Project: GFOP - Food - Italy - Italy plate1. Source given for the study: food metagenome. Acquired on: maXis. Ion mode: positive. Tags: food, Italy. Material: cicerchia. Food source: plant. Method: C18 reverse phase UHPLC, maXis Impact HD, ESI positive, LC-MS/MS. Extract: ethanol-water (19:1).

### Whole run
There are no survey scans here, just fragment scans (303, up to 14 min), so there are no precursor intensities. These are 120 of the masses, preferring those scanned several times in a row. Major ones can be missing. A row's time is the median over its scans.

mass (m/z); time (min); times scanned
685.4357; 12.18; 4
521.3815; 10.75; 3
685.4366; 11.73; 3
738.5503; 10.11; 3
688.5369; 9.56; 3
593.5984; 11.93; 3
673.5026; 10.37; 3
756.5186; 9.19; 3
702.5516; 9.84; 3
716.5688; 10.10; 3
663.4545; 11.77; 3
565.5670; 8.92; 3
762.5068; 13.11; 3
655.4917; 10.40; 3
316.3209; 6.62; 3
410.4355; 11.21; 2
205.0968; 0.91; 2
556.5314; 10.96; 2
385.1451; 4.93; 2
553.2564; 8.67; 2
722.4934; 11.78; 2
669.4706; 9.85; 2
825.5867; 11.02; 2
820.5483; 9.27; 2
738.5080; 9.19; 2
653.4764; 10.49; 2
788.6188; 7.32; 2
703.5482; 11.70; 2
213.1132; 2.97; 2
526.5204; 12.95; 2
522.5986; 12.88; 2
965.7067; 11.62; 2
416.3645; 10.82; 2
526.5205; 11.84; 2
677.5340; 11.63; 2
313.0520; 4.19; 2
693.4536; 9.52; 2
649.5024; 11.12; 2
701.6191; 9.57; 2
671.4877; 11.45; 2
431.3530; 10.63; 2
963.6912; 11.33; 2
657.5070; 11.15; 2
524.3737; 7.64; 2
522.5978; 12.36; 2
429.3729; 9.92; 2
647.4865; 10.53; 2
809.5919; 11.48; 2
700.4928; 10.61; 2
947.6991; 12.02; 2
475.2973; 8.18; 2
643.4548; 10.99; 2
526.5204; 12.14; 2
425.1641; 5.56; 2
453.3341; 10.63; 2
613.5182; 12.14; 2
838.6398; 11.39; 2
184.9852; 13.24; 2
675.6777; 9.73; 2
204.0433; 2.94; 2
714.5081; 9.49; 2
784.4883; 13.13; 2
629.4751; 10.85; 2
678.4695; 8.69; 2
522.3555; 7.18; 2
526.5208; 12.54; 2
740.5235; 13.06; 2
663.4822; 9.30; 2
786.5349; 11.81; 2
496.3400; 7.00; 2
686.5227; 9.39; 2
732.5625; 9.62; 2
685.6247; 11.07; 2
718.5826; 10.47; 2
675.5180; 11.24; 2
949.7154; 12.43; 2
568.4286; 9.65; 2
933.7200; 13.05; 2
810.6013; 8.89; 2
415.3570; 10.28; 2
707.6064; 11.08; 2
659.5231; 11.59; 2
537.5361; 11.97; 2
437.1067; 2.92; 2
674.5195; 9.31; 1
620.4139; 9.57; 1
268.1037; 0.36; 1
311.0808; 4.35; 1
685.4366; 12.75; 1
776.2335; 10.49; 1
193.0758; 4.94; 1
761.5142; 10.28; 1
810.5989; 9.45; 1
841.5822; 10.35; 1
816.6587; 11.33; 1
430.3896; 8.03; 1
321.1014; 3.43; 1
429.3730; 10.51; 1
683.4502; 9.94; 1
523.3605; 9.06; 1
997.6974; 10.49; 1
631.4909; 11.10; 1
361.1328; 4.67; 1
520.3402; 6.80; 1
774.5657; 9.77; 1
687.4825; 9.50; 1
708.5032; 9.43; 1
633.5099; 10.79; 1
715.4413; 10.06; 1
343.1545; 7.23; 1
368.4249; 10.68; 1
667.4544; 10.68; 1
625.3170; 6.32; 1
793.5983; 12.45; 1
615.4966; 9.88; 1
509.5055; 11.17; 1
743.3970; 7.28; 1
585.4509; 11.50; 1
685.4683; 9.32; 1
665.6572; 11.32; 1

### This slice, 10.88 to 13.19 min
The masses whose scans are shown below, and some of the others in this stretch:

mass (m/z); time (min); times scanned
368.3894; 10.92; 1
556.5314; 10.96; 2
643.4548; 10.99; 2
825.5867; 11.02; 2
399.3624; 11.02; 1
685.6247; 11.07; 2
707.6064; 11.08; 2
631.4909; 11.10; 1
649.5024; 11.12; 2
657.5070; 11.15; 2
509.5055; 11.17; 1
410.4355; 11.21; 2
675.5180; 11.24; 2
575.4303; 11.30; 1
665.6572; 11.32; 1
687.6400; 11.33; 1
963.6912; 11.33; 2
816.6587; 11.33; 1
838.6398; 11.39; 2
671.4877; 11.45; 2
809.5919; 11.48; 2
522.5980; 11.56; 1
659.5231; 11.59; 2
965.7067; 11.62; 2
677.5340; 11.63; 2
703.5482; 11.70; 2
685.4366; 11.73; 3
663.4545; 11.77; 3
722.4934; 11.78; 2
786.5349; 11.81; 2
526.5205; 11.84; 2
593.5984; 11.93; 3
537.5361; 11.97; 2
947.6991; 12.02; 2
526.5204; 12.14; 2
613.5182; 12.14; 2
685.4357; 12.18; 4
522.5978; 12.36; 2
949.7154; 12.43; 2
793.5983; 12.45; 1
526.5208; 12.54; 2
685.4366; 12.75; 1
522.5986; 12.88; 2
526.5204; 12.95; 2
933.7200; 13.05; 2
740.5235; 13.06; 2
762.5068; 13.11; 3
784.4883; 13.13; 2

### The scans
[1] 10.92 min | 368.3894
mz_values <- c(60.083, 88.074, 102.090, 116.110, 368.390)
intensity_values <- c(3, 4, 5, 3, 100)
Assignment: Tentative composition C24H50NO+.

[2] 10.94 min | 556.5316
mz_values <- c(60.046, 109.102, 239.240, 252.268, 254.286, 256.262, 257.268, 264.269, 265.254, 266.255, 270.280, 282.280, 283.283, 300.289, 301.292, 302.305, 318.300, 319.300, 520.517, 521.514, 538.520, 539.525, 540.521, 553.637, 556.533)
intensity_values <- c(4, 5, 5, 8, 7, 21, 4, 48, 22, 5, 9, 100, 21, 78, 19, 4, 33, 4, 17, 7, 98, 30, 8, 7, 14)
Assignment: Probably Cer 34:0;O3, C34H69NO4, as [M+H]+. Estimated probability 0.80.
Annotated peaks: m/z 109.102 C8H13+; m/z 252.268 C17H34N+; m/z 256.262 C16H34NO+; m/z 264.269 C18H34N+; m/z 265.254 C18H33O+; m/z 270.280 C17H36NO+; m/z 282.280 C18H36NO+; m/z 300.289 C18H38NO2+; m/z 302.305 C18H40NO2+; m/z 318.300 C18H40NO3+; m/z 538.520 C34H68NO3+ (loss of H2O); m/z 556.533 precursor

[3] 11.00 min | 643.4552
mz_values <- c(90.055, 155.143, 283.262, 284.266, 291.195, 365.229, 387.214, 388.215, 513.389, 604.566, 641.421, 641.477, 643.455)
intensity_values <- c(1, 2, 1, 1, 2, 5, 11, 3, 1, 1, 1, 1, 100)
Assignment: By mass alone: 155.143 C10H19O+, 90.055 C3H8NO2+.

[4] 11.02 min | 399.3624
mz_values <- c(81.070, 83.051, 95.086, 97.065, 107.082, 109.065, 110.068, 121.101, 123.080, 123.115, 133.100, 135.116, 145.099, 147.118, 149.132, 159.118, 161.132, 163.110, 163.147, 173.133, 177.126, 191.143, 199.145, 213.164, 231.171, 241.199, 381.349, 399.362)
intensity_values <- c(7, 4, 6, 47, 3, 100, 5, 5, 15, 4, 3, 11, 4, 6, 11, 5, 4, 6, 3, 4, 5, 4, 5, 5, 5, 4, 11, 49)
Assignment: Tentatively campest-4-en-3-one, CC(C)C(C)CCC(C)C1CCC2C3CCC4=CC(=O)CCC4(C)C3CCC12C (C28H46O, [M+H]+). Estimated probability 0.69. Likely class: Steroids and steroid derivatives.
Annotated peaks: m/z 81.070 C6H9+; m/z 97.065 C6H9O+; m/z 109.065 C7H9O+; m/z 121.101 C9H13+; m/z 123.080 C8H11O+; m/z 135.116 C10H15+; m/z 149.132 C11H17+; m/z 161.132 C12H17+; m/z 173.133 C13H17+; m/z 177.126 C12H17O+; m/z 191.143 C13H19O+; m/z 213.164 C16H21+ (loss of C12H26O); m/z 381.349 C28H45+ (loss of H2O); m/z 399.362 precursor
Ranked candidates for C28H46O [M+H]+: campest-4-en-3-one, CC(C)C(C)CCC(C)C1CCC2C3CCC4=CC(=O)CCC4(C)C3CCC12C: 69%; CCC(C)CCCC(C)C1CCC2C3CCC4=CC(=O)CCC4(C)C3CCC12C: 3%; other: 28%

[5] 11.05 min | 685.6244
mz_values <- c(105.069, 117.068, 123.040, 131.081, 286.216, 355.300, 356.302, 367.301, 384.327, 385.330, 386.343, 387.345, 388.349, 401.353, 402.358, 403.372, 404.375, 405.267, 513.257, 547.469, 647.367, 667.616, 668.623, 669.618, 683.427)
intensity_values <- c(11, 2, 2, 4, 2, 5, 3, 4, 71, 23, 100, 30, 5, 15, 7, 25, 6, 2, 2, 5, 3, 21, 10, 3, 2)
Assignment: Tentative composition C44H81N2O3+. Estimated probability 0.59.
Annotated peaks: m/z 105.069 C8H9+; m/z 355.300 C25H39O+; m/z 384.327 C26H42NO+; m/z 386.343 C26H44NO+; m/z 401.353 C26H45N2O+; m/z 667.616 C44H79N2O2+ (loss of H2O)
Ranked candidates for C44H80N2O3 [M+H]+: CCCCCCCCCCCCCCCCCC(=O)NCc1cccc(CNC(=O)CCCCCCCCCCC(O)CCCCCC)c1: 26%; other: 74%

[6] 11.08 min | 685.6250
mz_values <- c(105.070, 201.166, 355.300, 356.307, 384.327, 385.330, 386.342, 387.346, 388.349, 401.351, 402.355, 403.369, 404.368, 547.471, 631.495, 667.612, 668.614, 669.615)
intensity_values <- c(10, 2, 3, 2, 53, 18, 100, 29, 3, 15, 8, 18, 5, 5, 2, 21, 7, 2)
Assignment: Tentative composition C44H81N2O3+. Estimated probability 0.59.
Annotated peaks: m/z 105.070 C8H9+; m/z 384.327 C26H42NO+; m/z 386.342 C26H44NO+; m/z 401.351 C26H45N2O+; m/z 403.369 C26H47N2O+; m/z 667.612 C44H79N2O2+ (loss of H2O)
Ranked candidates for C44H80N2O3 [M+H]+: CCCCCCCCCCCCCCCCCC(=O)NCc1cccc(CNC(=O)CCCCCCCCCCC(O)CCCCCC)c1: 26%; other: 74%

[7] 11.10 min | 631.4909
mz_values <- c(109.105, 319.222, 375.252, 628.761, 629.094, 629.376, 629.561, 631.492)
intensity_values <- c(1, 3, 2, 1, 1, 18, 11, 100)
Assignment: Ion formula C37H68NaO6+; adduct and structure open. This scan alone may not settle the call.

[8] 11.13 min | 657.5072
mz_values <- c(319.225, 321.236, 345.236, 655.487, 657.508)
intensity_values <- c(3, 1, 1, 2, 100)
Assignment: Ion formula C39H70NaO6+; adduct and structure open. This scan alone may not settle the call.

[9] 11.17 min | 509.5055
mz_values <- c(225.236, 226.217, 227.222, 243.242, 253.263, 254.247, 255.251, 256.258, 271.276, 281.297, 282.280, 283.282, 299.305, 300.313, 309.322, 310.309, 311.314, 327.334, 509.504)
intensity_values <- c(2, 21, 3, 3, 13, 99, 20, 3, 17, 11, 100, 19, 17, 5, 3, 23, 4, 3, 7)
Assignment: Tentatively N-[2-(tetradecanoylamino)ethyl]hexadecanamide, CCCCCCCCCCCCCCCC(=O)NCCNC(=O)CCCCCCCCCCCCC or a related isomer (C32H64N2O2, [M+H]+). Estimated probability 0.50. Likely class: Fatty Acyls.
Annotated peaks: m/z 226.217 C14H28NO+; m/z 253.263 C16H33N2+; m/z 254.247 C16H32NO+; m/z 271.276 C16H35N2O+; m/z 282.280 C18H36NO+; m/z 299.305 C18H39N2O+; m/z 310.309 C20H40NO+ (loss of C12H25NO); m/z 509.504 precursor

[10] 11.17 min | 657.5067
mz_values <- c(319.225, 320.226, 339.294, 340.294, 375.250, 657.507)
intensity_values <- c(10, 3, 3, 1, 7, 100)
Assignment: Tentative composition C39H70NaO6+.

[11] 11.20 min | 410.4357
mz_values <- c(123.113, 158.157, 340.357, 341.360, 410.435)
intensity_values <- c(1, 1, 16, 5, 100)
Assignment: C27H56NO+; most likely C27H55NO as [M+H]+. No structure assigned. Estimated probability 0.89.
Annotated peaks: m/z 340.357 C22H46NO+ (loss of C5H10); m/z 410.435 precursor
Ranked candidates for C27H55NO [M+H]+: N-[(2R)-2-methylbutyl]docosanamide, CCCCCCCCCCCCCCCCCCCCCC(=O)NCC(C)CC: 14%; N-pentyldocosanamide, CCCCCCCCCCCCCCCCCCCCCC(=O)NCCCCC: 8%; CCCCCCCCCCCCCCCCCCCCCC(=O)NCCC(C)C (in silico): 4%; other: 74%

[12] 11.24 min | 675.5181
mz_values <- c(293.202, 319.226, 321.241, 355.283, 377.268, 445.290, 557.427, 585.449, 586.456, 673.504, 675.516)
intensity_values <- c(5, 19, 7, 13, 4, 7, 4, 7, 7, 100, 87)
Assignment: Tentative composition C39H72NaO7+. Another ion of the same compound would help confirm this.

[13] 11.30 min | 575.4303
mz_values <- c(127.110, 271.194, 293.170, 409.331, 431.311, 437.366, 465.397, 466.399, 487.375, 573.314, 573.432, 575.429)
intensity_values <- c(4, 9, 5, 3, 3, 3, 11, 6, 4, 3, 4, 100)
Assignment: Ion formula C33H60NaO6+; adduct and structure open. This scan alone may not settle the call.

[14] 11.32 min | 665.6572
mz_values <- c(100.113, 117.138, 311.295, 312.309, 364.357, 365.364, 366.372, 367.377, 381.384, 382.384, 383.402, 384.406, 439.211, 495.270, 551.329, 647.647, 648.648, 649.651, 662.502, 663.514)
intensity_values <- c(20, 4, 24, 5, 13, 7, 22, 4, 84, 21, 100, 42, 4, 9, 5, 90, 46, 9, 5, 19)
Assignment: C42H85N2O3+; most likely C42H84N2O3 as [M+H]+. No structure assigned. Estimated probability 0.99. Likely class: Fatty Acyls.
Annotated peaks: m/z 100.113 C6H14N+; m/z 117.138 C6H17N2+; m/z 311.295 C20H39O2+; m/z 364.357 C24H46NO+; m/z 366.372 C24H48NO+; m/z 381.384 C24H49N2O+; m/z 647.647 C42H83N2O2+ (loss of H2O)
Ranked candidates for C42H84N2O3 [M+H]+: CCCCCCCCCCCCCCCCCC(=O)NCCCCCCNC(=O)CCCCCCCCCCC(O)CCCCCC (in silico): 19%; other: 81%

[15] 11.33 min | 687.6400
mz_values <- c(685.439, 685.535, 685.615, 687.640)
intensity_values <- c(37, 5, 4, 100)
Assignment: Comes out with scan 14, and together they fit one molecule, C42H84N2O3, as [M+H]+ there and [M+Na]+ here. The ion is then C42H84N2NaO3+.

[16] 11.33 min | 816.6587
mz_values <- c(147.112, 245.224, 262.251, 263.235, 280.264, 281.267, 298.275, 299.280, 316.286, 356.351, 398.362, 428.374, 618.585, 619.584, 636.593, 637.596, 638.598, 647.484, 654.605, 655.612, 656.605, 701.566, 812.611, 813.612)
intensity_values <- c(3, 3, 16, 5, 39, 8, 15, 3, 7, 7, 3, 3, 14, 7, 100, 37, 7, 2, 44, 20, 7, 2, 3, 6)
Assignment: A weak lead: HexCer 40:1;O4, C46H89NO10, [M+H]+. Estimated probability 0.67.
Annotated peaks: m/z 262.251 C18H32N+; m/z 263.235 C18H31O+; m/z 280.264 C18H34NO+; m/z 298.275 C18H36NO2+; m/z 316.286 C18H38NO3+; m/z 356.351 C22H46NO2+; m/z 636.593 C40H78NO4+ (loss of C6H12O6); m/z 654.605 C40H80NO5+ (loss of C6H10O5)

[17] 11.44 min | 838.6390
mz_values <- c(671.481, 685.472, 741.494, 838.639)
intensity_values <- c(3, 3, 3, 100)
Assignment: Appears at about the same time as scan 16, and together they fit one molecule, C46H89NO10, as [M+H]+ there and [M+Na]+ here. The ion is then C46H89NNaO10+.

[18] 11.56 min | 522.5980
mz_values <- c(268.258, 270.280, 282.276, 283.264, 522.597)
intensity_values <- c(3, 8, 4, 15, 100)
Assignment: Tentative composition C36H76N+. This scan alone may not settle the call.

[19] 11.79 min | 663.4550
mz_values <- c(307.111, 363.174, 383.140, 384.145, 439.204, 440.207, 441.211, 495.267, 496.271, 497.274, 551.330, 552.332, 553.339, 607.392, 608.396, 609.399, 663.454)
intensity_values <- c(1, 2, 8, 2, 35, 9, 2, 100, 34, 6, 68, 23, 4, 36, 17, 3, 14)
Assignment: Tris(2,4-di-tert-butylphenyl)phosphate, C42H63O4P, [M+H]+, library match (level 2). SMILES CC(C)(C)c1ccc(OP(=O)(Oc2ccc(C(C)(C)C)cc2C(C)(C)C)Oc2ccc(C(C)(C)C)cc2C(C)(C)C)c(C(C)(C)C)c1. Class: Organic phosphoric acids and derivatives.
Annotated peaks: m/z 383.140 C22H24O4P+; m/z 439.204 C26H32O4P+; m/z 495.267 C30H40O4P+ (loss of C12H24); m/z 551.330 C34H48O4P+ (loss of C8H16); m/z 607.392 C38H56O4P+ (loss of C4H8); m/z 663.454 precursor

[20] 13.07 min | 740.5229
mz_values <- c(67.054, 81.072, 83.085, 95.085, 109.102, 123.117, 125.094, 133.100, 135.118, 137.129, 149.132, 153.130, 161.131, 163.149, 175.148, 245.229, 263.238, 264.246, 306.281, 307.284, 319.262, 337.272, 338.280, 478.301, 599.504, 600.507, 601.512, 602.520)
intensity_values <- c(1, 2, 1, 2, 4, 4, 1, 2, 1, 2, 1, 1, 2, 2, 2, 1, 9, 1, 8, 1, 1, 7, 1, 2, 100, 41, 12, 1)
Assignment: phosphatidylethanolamine; PE 36:4; C41H74NO8P; [M+H]+.
Annotated peaks: m/z 263.238 C18H31O+; m/z 337.272 C21H37O3+; m/z 599.504 C39H67O4+ (loss of C2H8NO4P)

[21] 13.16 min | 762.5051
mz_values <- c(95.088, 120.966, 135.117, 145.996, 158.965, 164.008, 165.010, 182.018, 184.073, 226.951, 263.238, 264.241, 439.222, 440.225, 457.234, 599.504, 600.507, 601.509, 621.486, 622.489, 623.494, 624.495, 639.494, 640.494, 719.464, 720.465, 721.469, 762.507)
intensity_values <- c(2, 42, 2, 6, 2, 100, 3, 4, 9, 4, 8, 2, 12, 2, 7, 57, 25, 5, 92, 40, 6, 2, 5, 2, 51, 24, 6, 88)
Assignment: Comes out with scan 20, and together they fit one molecule, C41H74NO8P, as [M+H]+ there and [M+Na]+ here. So this ion is probably C41H74NNaO8P+.
Annotated peaks: m/z 164.008 C2H8NNaO4P+; m/z 263.238 C18H31O+; m/z 719.464 C39H69NaO8P+ (loss of C2H5N); m/z 762.507 precursor

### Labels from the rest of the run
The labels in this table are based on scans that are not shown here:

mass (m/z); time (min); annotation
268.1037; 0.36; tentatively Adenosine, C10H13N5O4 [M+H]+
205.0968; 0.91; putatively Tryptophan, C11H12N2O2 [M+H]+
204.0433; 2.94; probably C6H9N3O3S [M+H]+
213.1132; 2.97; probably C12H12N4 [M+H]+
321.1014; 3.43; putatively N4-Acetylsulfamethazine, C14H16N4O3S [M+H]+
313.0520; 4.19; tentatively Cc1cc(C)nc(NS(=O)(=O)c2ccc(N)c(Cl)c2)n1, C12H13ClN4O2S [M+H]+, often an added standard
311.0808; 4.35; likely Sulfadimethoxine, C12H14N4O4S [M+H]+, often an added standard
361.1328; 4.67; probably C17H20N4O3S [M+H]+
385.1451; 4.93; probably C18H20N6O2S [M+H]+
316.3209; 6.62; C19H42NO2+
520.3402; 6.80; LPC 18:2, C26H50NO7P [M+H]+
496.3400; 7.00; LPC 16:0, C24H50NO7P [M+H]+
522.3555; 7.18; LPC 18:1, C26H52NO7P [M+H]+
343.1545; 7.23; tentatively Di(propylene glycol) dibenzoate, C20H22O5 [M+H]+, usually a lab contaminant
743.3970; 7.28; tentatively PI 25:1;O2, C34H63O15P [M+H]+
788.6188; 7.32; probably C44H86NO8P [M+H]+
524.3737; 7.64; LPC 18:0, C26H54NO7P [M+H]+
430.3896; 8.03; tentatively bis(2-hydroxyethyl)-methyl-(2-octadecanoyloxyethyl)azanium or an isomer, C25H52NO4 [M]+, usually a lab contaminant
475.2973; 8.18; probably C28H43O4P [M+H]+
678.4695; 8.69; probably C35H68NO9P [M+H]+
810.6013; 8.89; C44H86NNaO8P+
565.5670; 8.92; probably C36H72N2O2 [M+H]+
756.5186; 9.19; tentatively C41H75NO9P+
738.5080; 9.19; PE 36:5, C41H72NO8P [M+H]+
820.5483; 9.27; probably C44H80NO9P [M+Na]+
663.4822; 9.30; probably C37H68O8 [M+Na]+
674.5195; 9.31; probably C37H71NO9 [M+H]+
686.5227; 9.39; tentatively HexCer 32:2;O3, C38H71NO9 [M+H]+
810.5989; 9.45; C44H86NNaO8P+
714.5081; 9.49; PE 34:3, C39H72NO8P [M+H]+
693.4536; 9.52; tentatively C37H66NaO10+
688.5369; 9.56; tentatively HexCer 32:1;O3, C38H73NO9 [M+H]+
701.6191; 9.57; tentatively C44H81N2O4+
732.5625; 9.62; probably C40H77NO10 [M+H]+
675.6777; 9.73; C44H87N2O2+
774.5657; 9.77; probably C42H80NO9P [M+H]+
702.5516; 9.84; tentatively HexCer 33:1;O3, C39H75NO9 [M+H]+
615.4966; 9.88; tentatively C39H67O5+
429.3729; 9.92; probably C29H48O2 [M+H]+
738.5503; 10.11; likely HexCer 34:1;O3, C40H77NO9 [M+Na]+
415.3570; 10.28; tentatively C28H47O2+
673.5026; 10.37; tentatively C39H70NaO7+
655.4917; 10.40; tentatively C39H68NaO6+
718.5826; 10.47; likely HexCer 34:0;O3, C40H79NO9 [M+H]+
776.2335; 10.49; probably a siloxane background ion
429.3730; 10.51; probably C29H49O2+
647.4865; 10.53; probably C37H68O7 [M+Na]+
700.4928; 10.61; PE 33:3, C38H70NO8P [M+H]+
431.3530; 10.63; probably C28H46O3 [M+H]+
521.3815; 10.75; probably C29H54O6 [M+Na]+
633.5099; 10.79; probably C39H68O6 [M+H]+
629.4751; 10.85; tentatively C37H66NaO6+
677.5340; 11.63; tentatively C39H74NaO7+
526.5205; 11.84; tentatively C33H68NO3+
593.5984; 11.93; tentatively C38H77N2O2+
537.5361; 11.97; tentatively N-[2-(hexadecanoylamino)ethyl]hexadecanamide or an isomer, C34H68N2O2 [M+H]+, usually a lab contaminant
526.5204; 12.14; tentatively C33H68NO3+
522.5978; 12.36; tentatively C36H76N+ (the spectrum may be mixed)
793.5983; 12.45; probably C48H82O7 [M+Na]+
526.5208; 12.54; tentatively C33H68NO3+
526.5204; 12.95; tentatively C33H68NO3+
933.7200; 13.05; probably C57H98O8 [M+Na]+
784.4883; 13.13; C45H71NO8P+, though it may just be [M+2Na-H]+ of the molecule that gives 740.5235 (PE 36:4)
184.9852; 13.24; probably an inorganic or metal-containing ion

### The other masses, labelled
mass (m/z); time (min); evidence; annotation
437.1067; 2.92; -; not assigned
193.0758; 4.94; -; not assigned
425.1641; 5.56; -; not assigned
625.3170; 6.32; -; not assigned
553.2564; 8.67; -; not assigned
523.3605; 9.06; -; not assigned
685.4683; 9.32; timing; probably [M+2Na-H]+ of the molecule that gives 663.4822 (C37H68O8)
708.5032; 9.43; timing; probably [M+Na]+ of the molecule that gives 686.5227 (tentatively HexCer 32:2;O3)
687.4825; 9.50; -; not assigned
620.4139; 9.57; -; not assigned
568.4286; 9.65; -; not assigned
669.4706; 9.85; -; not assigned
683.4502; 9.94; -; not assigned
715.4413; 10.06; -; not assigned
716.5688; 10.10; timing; probably [M+H]+ of the molecule that gives 738.5503 (likely HexCer 34:1;O3)
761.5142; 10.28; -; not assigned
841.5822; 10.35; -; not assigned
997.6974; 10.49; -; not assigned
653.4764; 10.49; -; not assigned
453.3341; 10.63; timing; probably [M+Na]+ of the molecule that gives 431.3530 (C28H46O3)
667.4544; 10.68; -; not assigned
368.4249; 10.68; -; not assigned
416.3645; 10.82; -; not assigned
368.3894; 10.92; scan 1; tentatively C24H50NO+
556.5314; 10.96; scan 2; likely Cer 34:0;O3, C34H69NO4 [M+H]+
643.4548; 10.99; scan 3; not assigned
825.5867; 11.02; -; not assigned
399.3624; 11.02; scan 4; tentatively campest-4-en-3-one, C28H46O [M+H]+
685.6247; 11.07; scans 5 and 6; tentatively C44H81N2O3+
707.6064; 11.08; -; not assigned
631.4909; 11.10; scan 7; probably C37H68NaO6+
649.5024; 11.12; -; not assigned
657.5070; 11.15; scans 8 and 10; probably C39H70NaO6+
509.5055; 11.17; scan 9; tentatively N-[2-(tetradecanoylamino)ethyl]hexadecanamide or an isomer, C32H64N2O2 [M+H]+, usually a lab contaminant
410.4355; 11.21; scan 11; probably C27H55NO [M+H]+
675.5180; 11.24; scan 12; tentatively C39H72NaO7+
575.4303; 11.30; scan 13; probably C33H60NaO6+
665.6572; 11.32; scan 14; probably C42H84N2O3 [M+H]+
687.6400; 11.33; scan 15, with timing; probably [M+Na]+ of the molecule that gives 665.6572 (C42H84N2O3)
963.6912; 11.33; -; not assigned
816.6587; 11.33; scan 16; tentatively HexCer 40:1;O4, C46H89NO10 [M+H]+
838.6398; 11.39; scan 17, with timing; probably [M+Na]+ of the molecule that gives 816.6587 (tentatively HexCer 40:1;O4)
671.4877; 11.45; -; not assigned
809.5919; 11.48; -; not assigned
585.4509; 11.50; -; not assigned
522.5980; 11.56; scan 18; tentatively C36H76N+
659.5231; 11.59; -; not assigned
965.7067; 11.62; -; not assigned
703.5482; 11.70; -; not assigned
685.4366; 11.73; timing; probably [M+Na]+ of the molecule that gives 663.4545 (putatively Tris(2,4-di-tert-butylphenyl)phosphate), usually a lab contaminant
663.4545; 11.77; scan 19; putatively Tris(2,4-di-tert-butylphenyl)phosphate, C42H63O4P [M+H]+, usually a lab contaminant
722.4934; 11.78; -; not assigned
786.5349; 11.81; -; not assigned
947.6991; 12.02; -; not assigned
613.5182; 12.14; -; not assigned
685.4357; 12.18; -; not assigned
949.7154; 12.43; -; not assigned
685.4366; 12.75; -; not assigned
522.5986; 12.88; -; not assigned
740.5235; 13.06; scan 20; PE 36:4, C41H74NO8P [M+H]+
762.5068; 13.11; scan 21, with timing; probably [M+Na]+ of the molecule that gives 740.5235 (PE 36:4)

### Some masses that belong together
- At 9.30 min, 2 masses probably come from one molecule, C37H68O8: 663.4822 [M+Na]+ and 685.4683 [M+2Na-H]+.
- At 9.39 min, 2 masses probably come from one molecule, tentatively HexCer 32:2;O3 (C38H71NO9): 686.5227 [M+H]+ and 708.5032 [M+Na]+.
- At 10.11 min, 2 masses probably come from one molecule, likely HexCer 34:1;O3 (C40H77NO9): 738.5503 [M+Na]+ and 716.5688 [M+H]+.
- At 10.63 min, 2 masses probably come from one molecule, C28H46O3: 431.3530 [M+H]+ and 453.3341 [M+Na]+.
- At 11.32 min, 2 masses probably come from one molecule, C42H84N2O3: 665.6572 [M+H]+ and 687.6400 [M+Na]+.
- At 11.33 min, 2 masses probably come from one molecule, tentatively HexCer 40:1;O4 (C46H89NO10): 816.6587 [M+H]+ and 838.6398 [M+Na]+.
- At 11.77 min, 2 masses probably come from one molecule, putatively Tris(2,4-di-tert-butylphenyl)phosphate (C42H63O4P), usually a lab contaminant: 663.4545 [M+H]+ and 685.4366 [M+Na]+.
- At 13.06 min, 2 masses probably come from one molecule, PE 36:4 (C41H74NO8P): 740.5235 [M+H]+ and 762.5068 [M+Na]+.